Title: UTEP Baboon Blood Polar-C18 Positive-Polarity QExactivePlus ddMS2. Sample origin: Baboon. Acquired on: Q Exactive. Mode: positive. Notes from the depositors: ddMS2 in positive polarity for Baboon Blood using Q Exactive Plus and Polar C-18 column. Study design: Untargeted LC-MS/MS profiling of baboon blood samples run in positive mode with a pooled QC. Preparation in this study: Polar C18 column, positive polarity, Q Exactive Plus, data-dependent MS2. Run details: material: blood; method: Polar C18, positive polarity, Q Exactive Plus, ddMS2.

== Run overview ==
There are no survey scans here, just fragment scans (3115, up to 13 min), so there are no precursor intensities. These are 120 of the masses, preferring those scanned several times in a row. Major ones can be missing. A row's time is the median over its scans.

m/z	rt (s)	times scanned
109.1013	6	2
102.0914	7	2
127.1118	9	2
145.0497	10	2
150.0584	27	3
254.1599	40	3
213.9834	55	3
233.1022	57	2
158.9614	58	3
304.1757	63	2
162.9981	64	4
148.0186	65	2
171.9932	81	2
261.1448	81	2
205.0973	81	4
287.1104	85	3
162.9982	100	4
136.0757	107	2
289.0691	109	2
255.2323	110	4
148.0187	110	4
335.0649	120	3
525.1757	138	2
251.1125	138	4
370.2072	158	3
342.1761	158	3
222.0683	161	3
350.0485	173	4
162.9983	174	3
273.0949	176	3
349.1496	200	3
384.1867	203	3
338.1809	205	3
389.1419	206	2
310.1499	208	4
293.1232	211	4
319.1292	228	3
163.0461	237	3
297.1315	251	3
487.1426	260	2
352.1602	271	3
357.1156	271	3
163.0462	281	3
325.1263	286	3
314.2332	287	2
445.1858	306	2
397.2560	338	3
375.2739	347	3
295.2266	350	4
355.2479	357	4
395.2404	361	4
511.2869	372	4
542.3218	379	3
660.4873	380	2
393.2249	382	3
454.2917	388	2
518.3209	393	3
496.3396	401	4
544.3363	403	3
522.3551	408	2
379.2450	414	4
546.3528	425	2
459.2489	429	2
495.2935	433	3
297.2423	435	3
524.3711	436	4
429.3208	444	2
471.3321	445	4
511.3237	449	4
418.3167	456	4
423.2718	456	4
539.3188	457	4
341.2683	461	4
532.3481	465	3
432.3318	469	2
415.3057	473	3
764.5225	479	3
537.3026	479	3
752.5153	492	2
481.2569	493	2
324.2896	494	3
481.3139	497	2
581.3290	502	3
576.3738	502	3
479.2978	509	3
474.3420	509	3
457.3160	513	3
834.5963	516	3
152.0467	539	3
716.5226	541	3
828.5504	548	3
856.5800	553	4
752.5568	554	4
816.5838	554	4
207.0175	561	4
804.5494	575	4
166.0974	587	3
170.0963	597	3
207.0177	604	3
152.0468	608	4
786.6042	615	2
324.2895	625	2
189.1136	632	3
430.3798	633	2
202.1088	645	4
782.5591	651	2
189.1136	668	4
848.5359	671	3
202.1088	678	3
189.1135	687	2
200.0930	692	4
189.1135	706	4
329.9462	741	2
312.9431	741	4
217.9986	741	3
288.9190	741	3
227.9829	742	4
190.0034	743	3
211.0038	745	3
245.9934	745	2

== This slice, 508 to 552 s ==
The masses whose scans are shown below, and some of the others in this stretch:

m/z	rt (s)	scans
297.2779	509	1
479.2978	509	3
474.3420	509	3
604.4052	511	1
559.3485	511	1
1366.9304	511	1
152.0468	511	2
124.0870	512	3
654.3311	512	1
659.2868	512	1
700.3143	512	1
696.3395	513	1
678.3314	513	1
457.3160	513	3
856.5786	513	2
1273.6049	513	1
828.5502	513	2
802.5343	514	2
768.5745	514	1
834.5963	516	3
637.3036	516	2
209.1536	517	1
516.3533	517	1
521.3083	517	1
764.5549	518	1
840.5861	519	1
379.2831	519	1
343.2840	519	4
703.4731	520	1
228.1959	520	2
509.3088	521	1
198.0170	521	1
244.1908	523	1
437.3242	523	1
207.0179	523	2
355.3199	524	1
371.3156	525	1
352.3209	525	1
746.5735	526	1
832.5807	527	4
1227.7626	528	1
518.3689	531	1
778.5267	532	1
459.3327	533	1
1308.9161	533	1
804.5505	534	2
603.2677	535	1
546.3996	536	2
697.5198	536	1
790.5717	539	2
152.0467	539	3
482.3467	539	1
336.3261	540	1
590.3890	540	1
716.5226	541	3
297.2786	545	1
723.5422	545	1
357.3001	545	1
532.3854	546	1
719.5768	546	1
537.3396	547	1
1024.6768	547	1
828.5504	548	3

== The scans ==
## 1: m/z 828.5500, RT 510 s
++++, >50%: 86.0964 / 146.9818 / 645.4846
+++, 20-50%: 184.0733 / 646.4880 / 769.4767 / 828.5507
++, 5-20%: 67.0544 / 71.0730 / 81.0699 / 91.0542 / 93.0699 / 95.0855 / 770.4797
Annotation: C46H80NNaO8P+; most likely C46H80NO8P as [M+Na]+. No structure assigned. (p = 0.83). Likely class: Glycerophospholipids.
Peak assignments: m/z 828.5507 C46H80NNaO8P+ precursor; m/z 769.4767 C43H71NaO8P+; m/z 146.9818 C2H5NaO4P+; m/z 95.0855 C7H11+; m/z 93.0699 C7H9+; m/z 91.0542 C7H7+; m/z 86.0964 C5H12N+; m/z 81.0699 C6H9+; m/z 67.0544 C5H7+

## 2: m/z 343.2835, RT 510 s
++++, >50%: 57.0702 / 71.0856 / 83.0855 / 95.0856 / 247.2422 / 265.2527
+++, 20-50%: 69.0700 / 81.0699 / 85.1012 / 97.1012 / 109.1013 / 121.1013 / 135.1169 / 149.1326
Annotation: [M+H]+ of C20H38O4; a weak lead is 9-acetyloxyoctadecanoic acid, CCCCCCCCCC(CCCCCCCC(=O)O)OC(C)=O or something close to it. (p = 0.52). Likely class: Fatty Acyls.
Ranked candidates for C20H38O4 [M+H]+: 9-acetyloxyoctadecanoic acid, CCCCCCCCCC(CCCCCCCC(=O)O)OC(C)=O: 0.05; 12-acetyloxyoctadecanoic acid, CCCCCCC(CCCCCCCCCCC(=O)O)OC(C)=O: 0.05; 8-acetyloxyoctadecanoic acid, CCCCCCCCCCC(CCCCCCC(=O)O)OC(C)=O: 0.05; 10-acetyloxyoctadecanoic acid, CCCCCCCCC(CCCCCCCCC(=O)O)OC(C)=O: 0.03; other: 0.82
Peak assignments: m/z 265.2527 C18H33O+; m/z 247.2422 C18H31+; m/z 149.1326 C11H17+; m/z 135.1169 C10H15+; m/z 121.1013 C9H13+; m/z 109.1013 C8H13+; m/z 97.1012 C7H13+; m/z 95.0856 C7H11+; m/z 85.1012 C6H13+; m/z 83.0855 C6H11+; m/z 81.0699 C6H9+; m/z 71.0856 C5H11+; m/z 69.0700 C5H9+; m/z 57.0702 C4H9+

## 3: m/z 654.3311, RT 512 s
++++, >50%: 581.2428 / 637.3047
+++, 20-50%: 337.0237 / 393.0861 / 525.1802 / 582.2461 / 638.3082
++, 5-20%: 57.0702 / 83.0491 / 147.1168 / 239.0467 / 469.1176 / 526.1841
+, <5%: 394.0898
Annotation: Tentatively CC(C)(C)c1ccc(OP2(=O)OCC3(CO2)COP(=O)(Oc2ccc(C(C)(C)C)cc2C(C)(C)C)OC3)c(C(C)(C)C)c1 (C33H50O8P2, [M+NH4]+). (p = 0.64). Likely class: Organic phosphoric acids and derivatives.
Ranked candidates for C33H50O8P2 [M+NH4]+: CC(C)(C)c1ccc(OP2(=O)OCC3(CO2)COP(=O)(Oc2ccc(C(C)(C)C)cc2C(C)(C)C)OC3)c(C(C)(C)C)c1: 0.64; other: 0.36
Peak assignments: m/z 637.3047 C33H51O8P2+; m/z 581.2428 C29H43O8P2+; m/z 525.1802 C25H35O8P2+; m/z 469.1176 C21H27O8P2+; m/z 393.0861 C15H23O8P2+; m/z 337.0237 C11H15O8P2+; m/z 239.0467 C11H12O4P+; m/z 147.1168 C11H15+; m/z 83.0491 C5H7O+; m/z 57.0702 C4H9+

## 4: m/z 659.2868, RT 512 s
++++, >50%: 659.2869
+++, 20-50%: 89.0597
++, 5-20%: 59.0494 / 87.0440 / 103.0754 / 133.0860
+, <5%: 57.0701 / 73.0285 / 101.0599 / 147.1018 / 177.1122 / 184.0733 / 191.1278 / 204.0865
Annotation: Comes out with scan 3, and the two masses fit one molecule, C33H50O8P2, as [M+NH4]+ there and [M+Na]+ here. Tentatively CC(C)(C)c1ccc(OP2(=O)OCC3(CO2)COP(=O)(Oc2ccc(C(C)(C)C)cc2C(C)(C)C)OC3)c(C(C)(C)C)c1 (C33H50O8P2, [M+Na]+). This ion alone may not settle the call. (p = 0.60).
Peak assignments: m/z 659.2869 C33H50NaO8P2+ precursor; m/z 191.1278 C9H19O4+; m/z 147.1018 C7H15O3+; m/z 103.0754 C5H11O2+; m/z 101.0599 C5H9O2+; m/z 87.0440 C4H7O2+; m/z 73.0285 C3H5O2+; m/z 59.0494 C3H7O+; m/z 57.0701 C4H9+

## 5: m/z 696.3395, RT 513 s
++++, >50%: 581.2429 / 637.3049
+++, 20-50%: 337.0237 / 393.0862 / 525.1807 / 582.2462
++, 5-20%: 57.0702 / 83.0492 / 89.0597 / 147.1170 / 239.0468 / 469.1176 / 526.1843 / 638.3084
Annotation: By mass alone: 147.1170 C11H15+, 89.0597 C4H9O2+, 83.0492 C5H7O+, 57.0702 C4H9+.

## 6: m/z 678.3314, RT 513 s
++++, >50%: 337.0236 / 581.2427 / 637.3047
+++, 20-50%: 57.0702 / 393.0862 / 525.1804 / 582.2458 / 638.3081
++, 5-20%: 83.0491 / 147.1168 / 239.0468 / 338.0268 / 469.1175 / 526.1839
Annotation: By mass alone: 147.1168 C11H15+, 83.0491 C5H7O+, 57.0702 C4H9+.

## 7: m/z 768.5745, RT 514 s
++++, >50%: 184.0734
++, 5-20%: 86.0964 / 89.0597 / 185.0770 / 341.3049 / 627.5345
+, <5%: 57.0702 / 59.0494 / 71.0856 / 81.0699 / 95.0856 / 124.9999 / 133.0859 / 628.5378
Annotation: By mass alone: 89.0597 C4H9O2+, 86.0964 C5H12N+.

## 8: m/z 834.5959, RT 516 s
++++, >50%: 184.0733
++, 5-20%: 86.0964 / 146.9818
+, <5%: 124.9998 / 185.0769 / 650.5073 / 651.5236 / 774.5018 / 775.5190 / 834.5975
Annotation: Lipid PC 40:6 (C48H84NO8P, [M+H]+); chains and positions are not fixed. (p = 0.98).
Peak assignments: m/z 834.5975 C48H85NO8P+ precursor; m/z 184.0733 C5H15NO4P+; m/z 124.9998 C2H6O4P+; m/z 86.0964 C5H12N+

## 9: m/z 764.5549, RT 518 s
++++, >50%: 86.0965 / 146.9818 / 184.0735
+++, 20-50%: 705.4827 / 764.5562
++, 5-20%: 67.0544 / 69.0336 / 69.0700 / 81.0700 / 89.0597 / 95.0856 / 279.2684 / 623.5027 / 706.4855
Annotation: Tentatively the lipid PC O-34:3 (C42H80NO7P, [M+Na]+). (p = 0.83).
Peak assignments: m/z 764.5562 C42H80NNaO7P+ precursor; m/z 705.4827 C39H71NaO7P+; m/z 279.2684 C19H35O+; m/z 146.9818 C2H5NaO4P+; m/z 95.0856 C7H11+; m/z 86.0965 C5H12N+; m/z 81.0700 C6H9+; m/z 69.0700 C5H9+; m/z 69.0336 C4H5O+; m/z 67.0544 C5H7+

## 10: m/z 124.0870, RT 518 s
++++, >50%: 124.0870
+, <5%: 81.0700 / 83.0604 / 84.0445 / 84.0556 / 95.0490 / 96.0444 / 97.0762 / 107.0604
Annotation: Composition C6H10N3+; not identified further. (p = 1.00). Likely class: Diazines.
Peak assignments: m/z 124.0870 C6H10N3+ precursor; m/z 107.0604 C6H7N2+; m/z 97.0762 C5H9N2+; m/z 84.0556 C3H6N3+; m/z 83.0604 C4H7N2+

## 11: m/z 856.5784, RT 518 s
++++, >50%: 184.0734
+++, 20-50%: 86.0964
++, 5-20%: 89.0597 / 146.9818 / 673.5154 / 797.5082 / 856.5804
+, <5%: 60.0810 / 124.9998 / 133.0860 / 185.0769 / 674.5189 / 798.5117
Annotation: Appears at about the same time as scan 8, and the two masses fit one molecule, C48H84NO8P, as [M+H]+ there and [M+Na]+ here. That would make the ion C48H84NNaO8P+.
Peak assignments: m/z 856.5804 C48H84NNaO8P+ precursor; m/z 797.5082 C45H75NaO8P+; m/z 146.9818 C2H5NaO4P+; m/z 86.0964 C5H12N+

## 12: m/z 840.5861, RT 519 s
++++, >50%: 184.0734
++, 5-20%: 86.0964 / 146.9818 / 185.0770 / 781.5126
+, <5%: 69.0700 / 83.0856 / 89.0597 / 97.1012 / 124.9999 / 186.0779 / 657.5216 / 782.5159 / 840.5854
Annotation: Tentative composition C48H84NNaO7P+. (p = 0.69). Likely class: Glycerophospholipids. This scan alone may not settle the call.
Peak assignments: m/z 840.5854 C48H84NNaO7P+ precursor; m/z 781.5126 C45H75NaO7P+; m/z 146.9818 C2H5NaO4P+; m/z 86.0964 C5H12N+

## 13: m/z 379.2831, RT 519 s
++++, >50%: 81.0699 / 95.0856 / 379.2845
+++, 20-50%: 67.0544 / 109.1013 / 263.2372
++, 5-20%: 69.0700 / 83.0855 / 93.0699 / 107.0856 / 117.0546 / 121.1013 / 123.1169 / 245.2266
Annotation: Tentative composition C23H39O4+.
Peak assignments: m/z 379.2845 C23H39O4+ precursor; m/z 263.2372 C18H31O+; m/z 245.2266 C18H29+; m/z 123.1169 C9H15+; m/z 121.1013 C9H13+; m/z 117.0546 C5H9O3+; m/z 109.1013 C8H13+; m/z 107.0856 C8H11+; m/z 95.0856 C7H11+; m/z 93.0699 C7H9+; m/z 83.0855 C6H11+; m/z 81.0699 C6H9+; m/z 69.0700 C5H9+; m/z 67.0544 C5H7+

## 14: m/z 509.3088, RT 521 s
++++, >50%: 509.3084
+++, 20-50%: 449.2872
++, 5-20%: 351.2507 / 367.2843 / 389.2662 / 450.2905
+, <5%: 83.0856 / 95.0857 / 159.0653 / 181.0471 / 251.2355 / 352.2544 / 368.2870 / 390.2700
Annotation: C26H46NaO8+; most likely C26H46O8 as [M+Na]+. No structure assigned. (p = 1.00).
Ranked candidates for C26H46O8 [M+Na]+: CCCCCCC(CCCCCCCCCC(=O)OCC(COC(C)=O)OC(C)=O)OC(C)=O (in silico): 0.15; CCCCCC(CCCCCCCCCCC(=O)OCC(COC(C)=O)OC(C)=O)OC(C)=O (in silico): 0.05; other: 0.80
Peak assignments: m/z 509.3084 C26H46NaO8+ precursor; m/z 449.2872 C24H42NaO6+; m/z 389.2662 C22H38NaO4+; m/z 367.2843 C22H39O4+; m/z 351.2507 C19H36NaO4+; m/z 181.0471 C7H10NaO4+; m/z 159.0653 C7H11O4+

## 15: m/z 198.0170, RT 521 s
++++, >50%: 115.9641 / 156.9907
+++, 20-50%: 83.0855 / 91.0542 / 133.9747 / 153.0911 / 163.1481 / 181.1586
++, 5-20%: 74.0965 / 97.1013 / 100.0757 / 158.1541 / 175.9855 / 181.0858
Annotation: Unassigned.

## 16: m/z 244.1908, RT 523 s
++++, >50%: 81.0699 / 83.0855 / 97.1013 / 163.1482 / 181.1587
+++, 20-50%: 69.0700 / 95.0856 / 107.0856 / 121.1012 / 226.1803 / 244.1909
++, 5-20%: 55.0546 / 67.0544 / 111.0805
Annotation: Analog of Brassylic acid (O=C(O)CCCCCCCCCCCC(=O)O); mass difference -0.9840, +HN -O. So [M+H]+ of C13H25NO3. Likely change: O replaced by NH (such as acid to amide). The link is tentative.
Peak assignments: m/z 244.1909 C13H26NO3+ precursor; m/z 226.1803 C13H24NO2+; m/z 181.1587 C12H21O+; m/z 163.1482 C12H19+; m/z 121.1012 C9H13+; m/z 111.0805 C7H11O+; m/z 107.0856 C8H11+; m/z 97.1013 C7H13+; m/z 95.0856 C7H11+; m/z 83.0855 C6H11+; m/z 81.0699 C6H9+; m/z 69.0700 C5H9+; m/z 67.0544 C5H7+; m/z 55.0546 C4H7+

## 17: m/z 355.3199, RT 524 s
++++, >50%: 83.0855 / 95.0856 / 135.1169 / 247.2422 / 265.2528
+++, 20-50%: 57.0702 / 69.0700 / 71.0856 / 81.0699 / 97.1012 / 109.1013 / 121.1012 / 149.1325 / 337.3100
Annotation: Composition C22H43O3+; not identified further. (p = 1.00). Likely class: Fatty Acyls.
Peak assignments: m/z 337.3100 C22H41O2+; m/z 265.2528 C18H33O+; m/z 149.1325 C11H17+; m/z 135.1169 C10H15+; m/z 121.1012 C9H13+; m/z 109.1013 C8H13+; m/z 97.1012 C7H13+; m/z 95.0856 C7H11+; m/z 83.0855 C6H11+; m/z 81.0699 C6H9+; m/z 71.0856 C5H11+; m/z 69.0700 C5H9+; m/z 57.0702 C4H9+

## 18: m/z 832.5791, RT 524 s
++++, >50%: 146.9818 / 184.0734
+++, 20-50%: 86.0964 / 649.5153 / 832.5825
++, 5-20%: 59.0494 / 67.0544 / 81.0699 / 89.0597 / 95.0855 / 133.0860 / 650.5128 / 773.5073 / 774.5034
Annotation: Composition C46H84NNaO8P+; not identified further. (p = 0.97). Likely class: Glycerophospholipids.
Peak assignments: m/z 832.5825 C46H84NNaO8P+ precursor; m/z 774.5034 C42H74NNaO8P+; m/z 773.5073 C43H75NaO8P+; m/z 146.9818 C2H5NaO4P+; m/z 95.0855 C7H11+; m/z 86.0964 C5H12N+; m/z 81.0699 C6H9+; m/z 67.0544 C5H7+; m/z 59.0494 C3H7O+

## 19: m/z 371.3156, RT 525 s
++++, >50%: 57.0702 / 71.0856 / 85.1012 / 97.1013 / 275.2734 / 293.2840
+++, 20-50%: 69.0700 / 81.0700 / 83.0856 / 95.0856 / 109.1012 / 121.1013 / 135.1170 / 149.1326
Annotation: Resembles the [M+H]+ spectrum of Methyl 12-hydroxyoctadecanoate (CCCCCCC(O)CCCCCCCCCCC(=O)OC, m/z 315.2894); the precursor differs by +C3H4O. Formula C22H42O4, [M+H]+. Treat the relationship as a lead only.
Peak assignments: m/z 149.1326 C11H17+; m/z 135.1170 C10H15+; m/z 121.1013 C9H13+; m/z 109.1012 C8H13+; m/z 97.1013 C7H13+; m/z 95.0856 C7H11+; m/z 85.1012 C6H13+; m/z 83.0856 C6H11+; m/z 81.0700 C6H9+; m/z 71.0856 C5H11+; m/z 69.0700 C5H9+; m/z 57.0702 C4H9+

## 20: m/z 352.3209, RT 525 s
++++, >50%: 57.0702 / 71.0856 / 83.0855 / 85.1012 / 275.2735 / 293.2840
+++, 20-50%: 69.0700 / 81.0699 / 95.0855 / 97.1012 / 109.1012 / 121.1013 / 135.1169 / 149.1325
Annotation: Ion C22H42NO2+; neutral C22H41NO2, RDBE 3; structure open.
Peak assignments: m/z 293.2840 C20H37O+; m/z 275.2735 C20H35+; m/z 149.1325 C11H17+; m/z 135.1169 C10H15+; m/z 121.1013 C9H13+; m/z 109.1012 C8H13+; m/z 97.1012 C7H13+; m/z 95.0855 C7H11+; m/z 85.1012 C6H13+; m/z 83.0855 C6H11+; m/z 81.0699 C6H9+; m/z 71.0856 C5H11+; m/z 69.0700 C5H9+; m/z 57.0702 C4H9+

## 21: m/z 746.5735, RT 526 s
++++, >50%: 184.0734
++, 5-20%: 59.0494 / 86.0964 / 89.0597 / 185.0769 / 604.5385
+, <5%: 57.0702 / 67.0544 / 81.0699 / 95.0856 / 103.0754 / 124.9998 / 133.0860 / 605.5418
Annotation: By mass alone: 89.0597 C4H9O2+, 86.0964 C5H12N+, 59.0494 C3H7O+.

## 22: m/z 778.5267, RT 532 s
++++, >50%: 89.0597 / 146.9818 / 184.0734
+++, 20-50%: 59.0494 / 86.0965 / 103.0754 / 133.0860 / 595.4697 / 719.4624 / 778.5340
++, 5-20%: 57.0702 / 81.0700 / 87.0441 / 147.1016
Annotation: By mass alone: 147.1016 C7H15O3+, 133.0860 C6H13O3+, 103.0754 C5H11O2+, 89.0597 C4H9O2+, 87.0441 C4H7O2+, 86.0965 C5H12N+, 81.0700 C6H9+, 59.0494 C3H7O+, 57.0702 C4H9+.

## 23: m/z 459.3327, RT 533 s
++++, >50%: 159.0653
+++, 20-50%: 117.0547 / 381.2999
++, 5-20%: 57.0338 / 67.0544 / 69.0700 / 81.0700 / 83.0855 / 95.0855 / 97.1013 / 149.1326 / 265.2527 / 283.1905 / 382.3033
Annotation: Tentative composition C25H47O7+.
Peak assignments: m/z 381.2999 C23H41O4+; m/z 283.1905 C16H27O4+; m/z 265.2527 C18H33O+; m/z 159.0653 C7H11O4+; m/z 149.1326 C11H17+; m/z 117.0547 C5H9O3+; m/z 97.1013 C7H13+; m/z 95.0855 C7H11+; m/z 83.0855 C6H11+; m/z 81.0700 C6H9+; m/z 69.0700 C5H9+; m/z 67.0544 C5H7+; m/z 57.0338 C3H5O+

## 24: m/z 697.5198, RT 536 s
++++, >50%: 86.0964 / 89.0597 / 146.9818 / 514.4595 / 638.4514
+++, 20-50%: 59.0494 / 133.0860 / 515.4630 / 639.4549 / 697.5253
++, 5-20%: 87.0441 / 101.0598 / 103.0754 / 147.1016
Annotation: By mass alone: 147.1016 C7H15O3+, 133.0860 C6H13O3+, 103.0754 C5H11O2+, 101.0598 C5H9O2+, 89.0597 C4H9O2+, 87.0441 C4H7O2+, 86.0964 C5H12N+, 59.0494 C3H7O+.

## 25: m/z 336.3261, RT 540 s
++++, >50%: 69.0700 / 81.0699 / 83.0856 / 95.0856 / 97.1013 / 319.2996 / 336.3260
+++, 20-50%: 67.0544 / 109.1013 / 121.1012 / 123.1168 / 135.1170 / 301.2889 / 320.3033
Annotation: Tentatively the lipid FA 22:2 amide (C22H41NO, [M+H]+). (p = 0.61).
Peak assignments: m/z 336.3260 C22H42NO+ precursor; m/z 319.2996 C22H39O+; m/z 301.2889 C22H37+; m/z 135.1170 C10H15+; m/z 123.1168 C9H15+; m/z 121.1012 C9H13+; m/z 109.1013 C8H13+; m/z 97.1013 C7H13+; m/z 95.0856 C7H11+; m/z 83.0856 C6H11+; m/z 81.0699 C6H9+; m/z 69.0700 C5H9+; m/z 67.0544 C5H7+

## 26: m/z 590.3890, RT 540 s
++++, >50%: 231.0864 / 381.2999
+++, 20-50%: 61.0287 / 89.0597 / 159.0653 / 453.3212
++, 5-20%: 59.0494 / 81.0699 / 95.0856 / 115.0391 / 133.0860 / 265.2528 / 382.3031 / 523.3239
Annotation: By mass alone: 159.0653 C7H11O4+, 133.0860 C6H13O3+, 115.0391 C5H7O3+, 95.0856 C7H11+, 89.0597 C4H9O2+, 81.0699 C6H9+, 61.0287 C2H5O2+, 59.0494 C3H7O+.

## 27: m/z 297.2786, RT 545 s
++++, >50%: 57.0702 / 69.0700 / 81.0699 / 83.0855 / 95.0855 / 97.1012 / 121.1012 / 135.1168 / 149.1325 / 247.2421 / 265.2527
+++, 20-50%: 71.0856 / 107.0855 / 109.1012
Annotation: Composition C19H37O2+; not identified further. (p = 1.00). Likely class: Fatty Acyls.
Peak assignments: m/z 265.2527 C18H33O+; m/z 247.2421 C18H31+; m/z 149.1325 C11H17+; m/z 135.1168 C10H15+; m/z 121.1012 C9H13+; m/z 109.1012 C8H13+; m/z 107.0855 C8H11+; m/z 97.1012 C7H13+; m/z 95.0855 C7H11+; m/z 83.0855 C6H11+; m/z 81.0699 C6H9+; m/z 71.0856 C5H11+; m/z 69.0700 C5H9+; m/z 57.0702 C4H9+

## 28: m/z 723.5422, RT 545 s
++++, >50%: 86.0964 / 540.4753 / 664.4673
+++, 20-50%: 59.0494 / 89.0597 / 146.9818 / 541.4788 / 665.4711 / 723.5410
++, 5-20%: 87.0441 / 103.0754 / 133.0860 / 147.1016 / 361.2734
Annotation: C39H77N2NaO6P+; most likely C39H77N2O6P as [M+Na]+. No structure assigned. (p = 0.94). Likely class: Sphingolipids.
Peak assignments: m/z 723.5410 C39H77N2NaO6P+ precursor; m/z 664.4673 C36H68NNaO6P+; m/z 540.4753 C34H63NNaO2+; m/z 147.1016 C7H15O3+; m/z 146.9818 C2H5NaO4P+; m/z 103.0754 C5H11O2+; m/z 87.0441 C4H7O2+; m/z 86.0964 C5H12N+; m/z 59.0494 C3H7O+

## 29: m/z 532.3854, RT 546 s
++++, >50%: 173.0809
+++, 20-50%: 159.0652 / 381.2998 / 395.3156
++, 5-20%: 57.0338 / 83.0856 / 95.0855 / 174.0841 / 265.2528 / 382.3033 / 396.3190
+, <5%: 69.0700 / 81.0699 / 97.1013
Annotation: C28H54NO8+; most likely C28H50O8 as [M+NH4]+. No structure assigned. This ion alone may not settle the call. (p = 0.91).
Peak assignments: m/z 395.3156 C24H43O4+; m/z 381.2998 C23H41O4+; m/z 265.2528 C18H33O+; m/z 173.0809 C8H13O4+; m/z 159.0652 C7H11O4+; m/z 97.1013 C7H13+; m/z 95.0855 C7H11+; m/z 83.0856 C6H11+; m/z 81.0699 C6H9+; m/z 69.0700 C5H9+; m/z 57.0338 C3H5O+

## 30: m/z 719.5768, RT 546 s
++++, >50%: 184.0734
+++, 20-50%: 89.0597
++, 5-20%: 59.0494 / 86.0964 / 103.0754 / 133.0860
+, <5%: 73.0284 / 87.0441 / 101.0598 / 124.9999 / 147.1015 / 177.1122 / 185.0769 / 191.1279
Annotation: By mass alone: 133.0860 C6H13O3+, 103.0754 C5H11O2+, 89.0597 C4H9O2+, 86.0964 C5H12N+, 59.0494 C3H7O+.

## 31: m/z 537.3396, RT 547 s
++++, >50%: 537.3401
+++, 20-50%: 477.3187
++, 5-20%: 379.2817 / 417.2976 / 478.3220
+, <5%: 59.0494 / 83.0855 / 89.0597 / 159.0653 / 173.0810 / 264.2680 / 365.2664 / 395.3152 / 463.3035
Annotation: Appears at about the same time as scan 29, and the two masses fit one molecule, C28H50O8, as [M+NH4]+ there and [M+Na]+ here. That would make the ion C28H50NaO8+.
Peak assignments: m/z 537.3401 C28H50NaO8+ precursor; m/z 477.3187 C26H46NaO6+; m/z 463.3035 C25H44NaO6+; m/z 417.2976 C24H42NaO4+; m/z 395.3152 C24H43O4+; m/z 379.2817 C21H40NaO4+; m/z 365.2664 C20H38NaO4+; m/z 173.0810 C8H13O4+; m/z 159.0653 C7H11O4+; m/z 83.0855 C6H11+; m/z 59.0494 C3H7O+

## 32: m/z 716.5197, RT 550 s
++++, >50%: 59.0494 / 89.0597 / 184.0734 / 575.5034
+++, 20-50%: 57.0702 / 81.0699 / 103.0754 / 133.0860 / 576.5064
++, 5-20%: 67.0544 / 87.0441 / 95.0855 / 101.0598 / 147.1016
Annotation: Tentative composition C39H75NO8P+. (p = 0.89). Likely class: Glycerophospholipids. This scan alone may not settle the call.
Peak assignments: m/z 575.5034 C37H67O4+; m/z 184.0734 C5H15NO4P+; m/z 147.1016 C7H15O3+; m/z 103.0754 C5H11O2+; m/z 101.0598 C5H9O2+; m/z 95.0855 C7H11+; m/z 87.0441 C4H7O2+; m/z 81.0699 C6H9+; m/z 67.0544 C5H7+; m/z 59.0494 C3H7O+; m/z 57.0702 C4H9+

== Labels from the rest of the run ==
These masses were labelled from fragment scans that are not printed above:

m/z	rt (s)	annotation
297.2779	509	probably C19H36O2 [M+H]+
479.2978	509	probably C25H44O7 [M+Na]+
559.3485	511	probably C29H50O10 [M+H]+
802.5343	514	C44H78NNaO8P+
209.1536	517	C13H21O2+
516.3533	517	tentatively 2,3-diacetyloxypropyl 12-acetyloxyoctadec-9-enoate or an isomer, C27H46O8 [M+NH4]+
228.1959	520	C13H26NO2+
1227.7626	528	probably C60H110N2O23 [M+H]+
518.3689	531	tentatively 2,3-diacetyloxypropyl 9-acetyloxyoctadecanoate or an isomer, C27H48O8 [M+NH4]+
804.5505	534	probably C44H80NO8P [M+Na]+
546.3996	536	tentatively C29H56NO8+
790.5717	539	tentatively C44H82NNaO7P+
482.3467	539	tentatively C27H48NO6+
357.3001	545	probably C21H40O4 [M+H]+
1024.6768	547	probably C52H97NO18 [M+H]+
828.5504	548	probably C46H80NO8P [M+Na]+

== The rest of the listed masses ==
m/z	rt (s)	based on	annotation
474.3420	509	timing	probably [M+NH4]+ of the molecule that gives 479.2978 (C25H44O7)
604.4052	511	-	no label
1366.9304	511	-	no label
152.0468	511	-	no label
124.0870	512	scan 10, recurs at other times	C6H10N3+ (perhaps background, or a peak's tail)
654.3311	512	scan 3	tentatively CC(C)(C)c1ccc(OP2(=O)OCC3(CO2)COP(=O)(Oc2ccc(C(C)(C)C)cc2C(C)(C)C)OC3)c(C(C)(C)C)c1, C33H50O8P2 [M+NH4]+, usually a lab contaminant
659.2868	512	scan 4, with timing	probably [M+Na]+ of the molecule that gives 654.3311 (C33H50O8P2), usually a lab contaminant
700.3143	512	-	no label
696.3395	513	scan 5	no label
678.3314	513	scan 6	no label
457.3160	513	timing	probably [M+H]+ of the molecule that gives 479.2978 (C25H44O7)
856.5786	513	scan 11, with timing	probably [M+Na]+ of the molecule that gives 834.5963 (PC 40:6)
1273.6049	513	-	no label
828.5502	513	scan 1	probably C46H80NO8P [M+Na]+
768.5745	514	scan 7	no label
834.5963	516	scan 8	PC 40:6, C48H84NO8P [M+H]+
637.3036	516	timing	probably [M+H]+ of the molecule that gives 654.3311 (C33H50O8P2), usually a lab contaminant
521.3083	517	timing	probably [M+Na]+ of the molecule that gives 516.3533 (C27H46O8)
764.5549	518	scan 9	tentatively PC O-34:3, C42H80NO7P [M+Na]+
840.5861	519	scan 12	tentatively C48H84NNaO7P+
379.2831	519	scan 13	tentatively C23H39O4+
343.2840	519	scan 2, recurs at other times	tentatively 9-acetyloxyoctadecanoic acid or an isomer, C20H38O4 [M+H]+ (perhaps background, or a peak's tail)
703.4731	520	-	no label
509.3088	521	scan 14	probably C26H46O8 [M+Na]+
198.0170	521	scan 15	no label
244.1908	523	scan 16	probably C13H25NO3 [M+H]+
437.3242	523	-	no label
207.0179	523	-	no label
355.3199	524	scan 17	C22H43O3+
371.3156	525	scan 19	probably C22H42O4 [M+H]+
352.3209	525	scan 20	C22H42NO2+
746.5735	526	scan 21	no label
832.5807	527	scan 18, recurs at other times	C46H84NNaO8P+ (perhaps background, or a peak's tail)
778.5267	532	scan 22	no label
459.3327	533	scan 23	tentatively C25H47O7+
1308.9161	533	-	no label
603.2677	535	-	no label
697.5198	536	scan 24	no label
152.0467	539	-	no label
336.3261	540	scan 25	tentatively FA 22:2 amide, C22H41NO [M+H]+, usually a lab contaminant
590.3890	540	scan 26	no label
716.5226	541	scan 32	tentatively C39H75NO8P+
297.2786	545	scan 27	C19H37O2+
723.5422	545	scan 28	probably C39H77N2O6P [M+Na]+
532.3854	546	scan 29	probably C28H50O8 [M+NH4]+
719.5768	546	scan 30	no label
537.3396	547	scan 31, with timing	probably [M+Na]+ of the molecule that gives 532.3854 (C28H50O8)

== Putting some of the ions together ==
- At 509 s, 3 masses probably come from one molecule, C25H44O7: 479.2978 [M+Na]+, 457.3160 [M+H]+ and 474.3420 [M+NH4]+.
- At 512 s, 3 masses probably come from one molecule, tentatively CC(C)(C)c1ccc(OP2(=O)OCC3(CO2)COP(=O)(Oc2ccc(C(C)(C)C)cc2C(C)(C)C)OC3)c(C(C)(C)C)c1 (C33H50O8P2), usually a lab contaminant: 654.3311 [M+NH4]+, 637.3036 [M+H]+ and 659.2868 [M+Na]+.
- At 516 s, 2 masses probably come from one molecule, PC 40:6 (C48H84NO8P): 834.5963 [M+H]+ and 856.5786 [M+Na]+.
- At 517 s, 2 masses probably come from one molecule, tentatively 2,3-diacetyloxypropyl 12-acetyloxyoctadec-9-enoate or an isomer (C27H46O8): 516.3533 [M+NH4]+ and 521.3083 [M+Na]+.
- At 546 s, 2 masses probably come from one molecule, C28H50O8: 532.3854 [M+NH4]+ and 537.3396 [M+Na]+.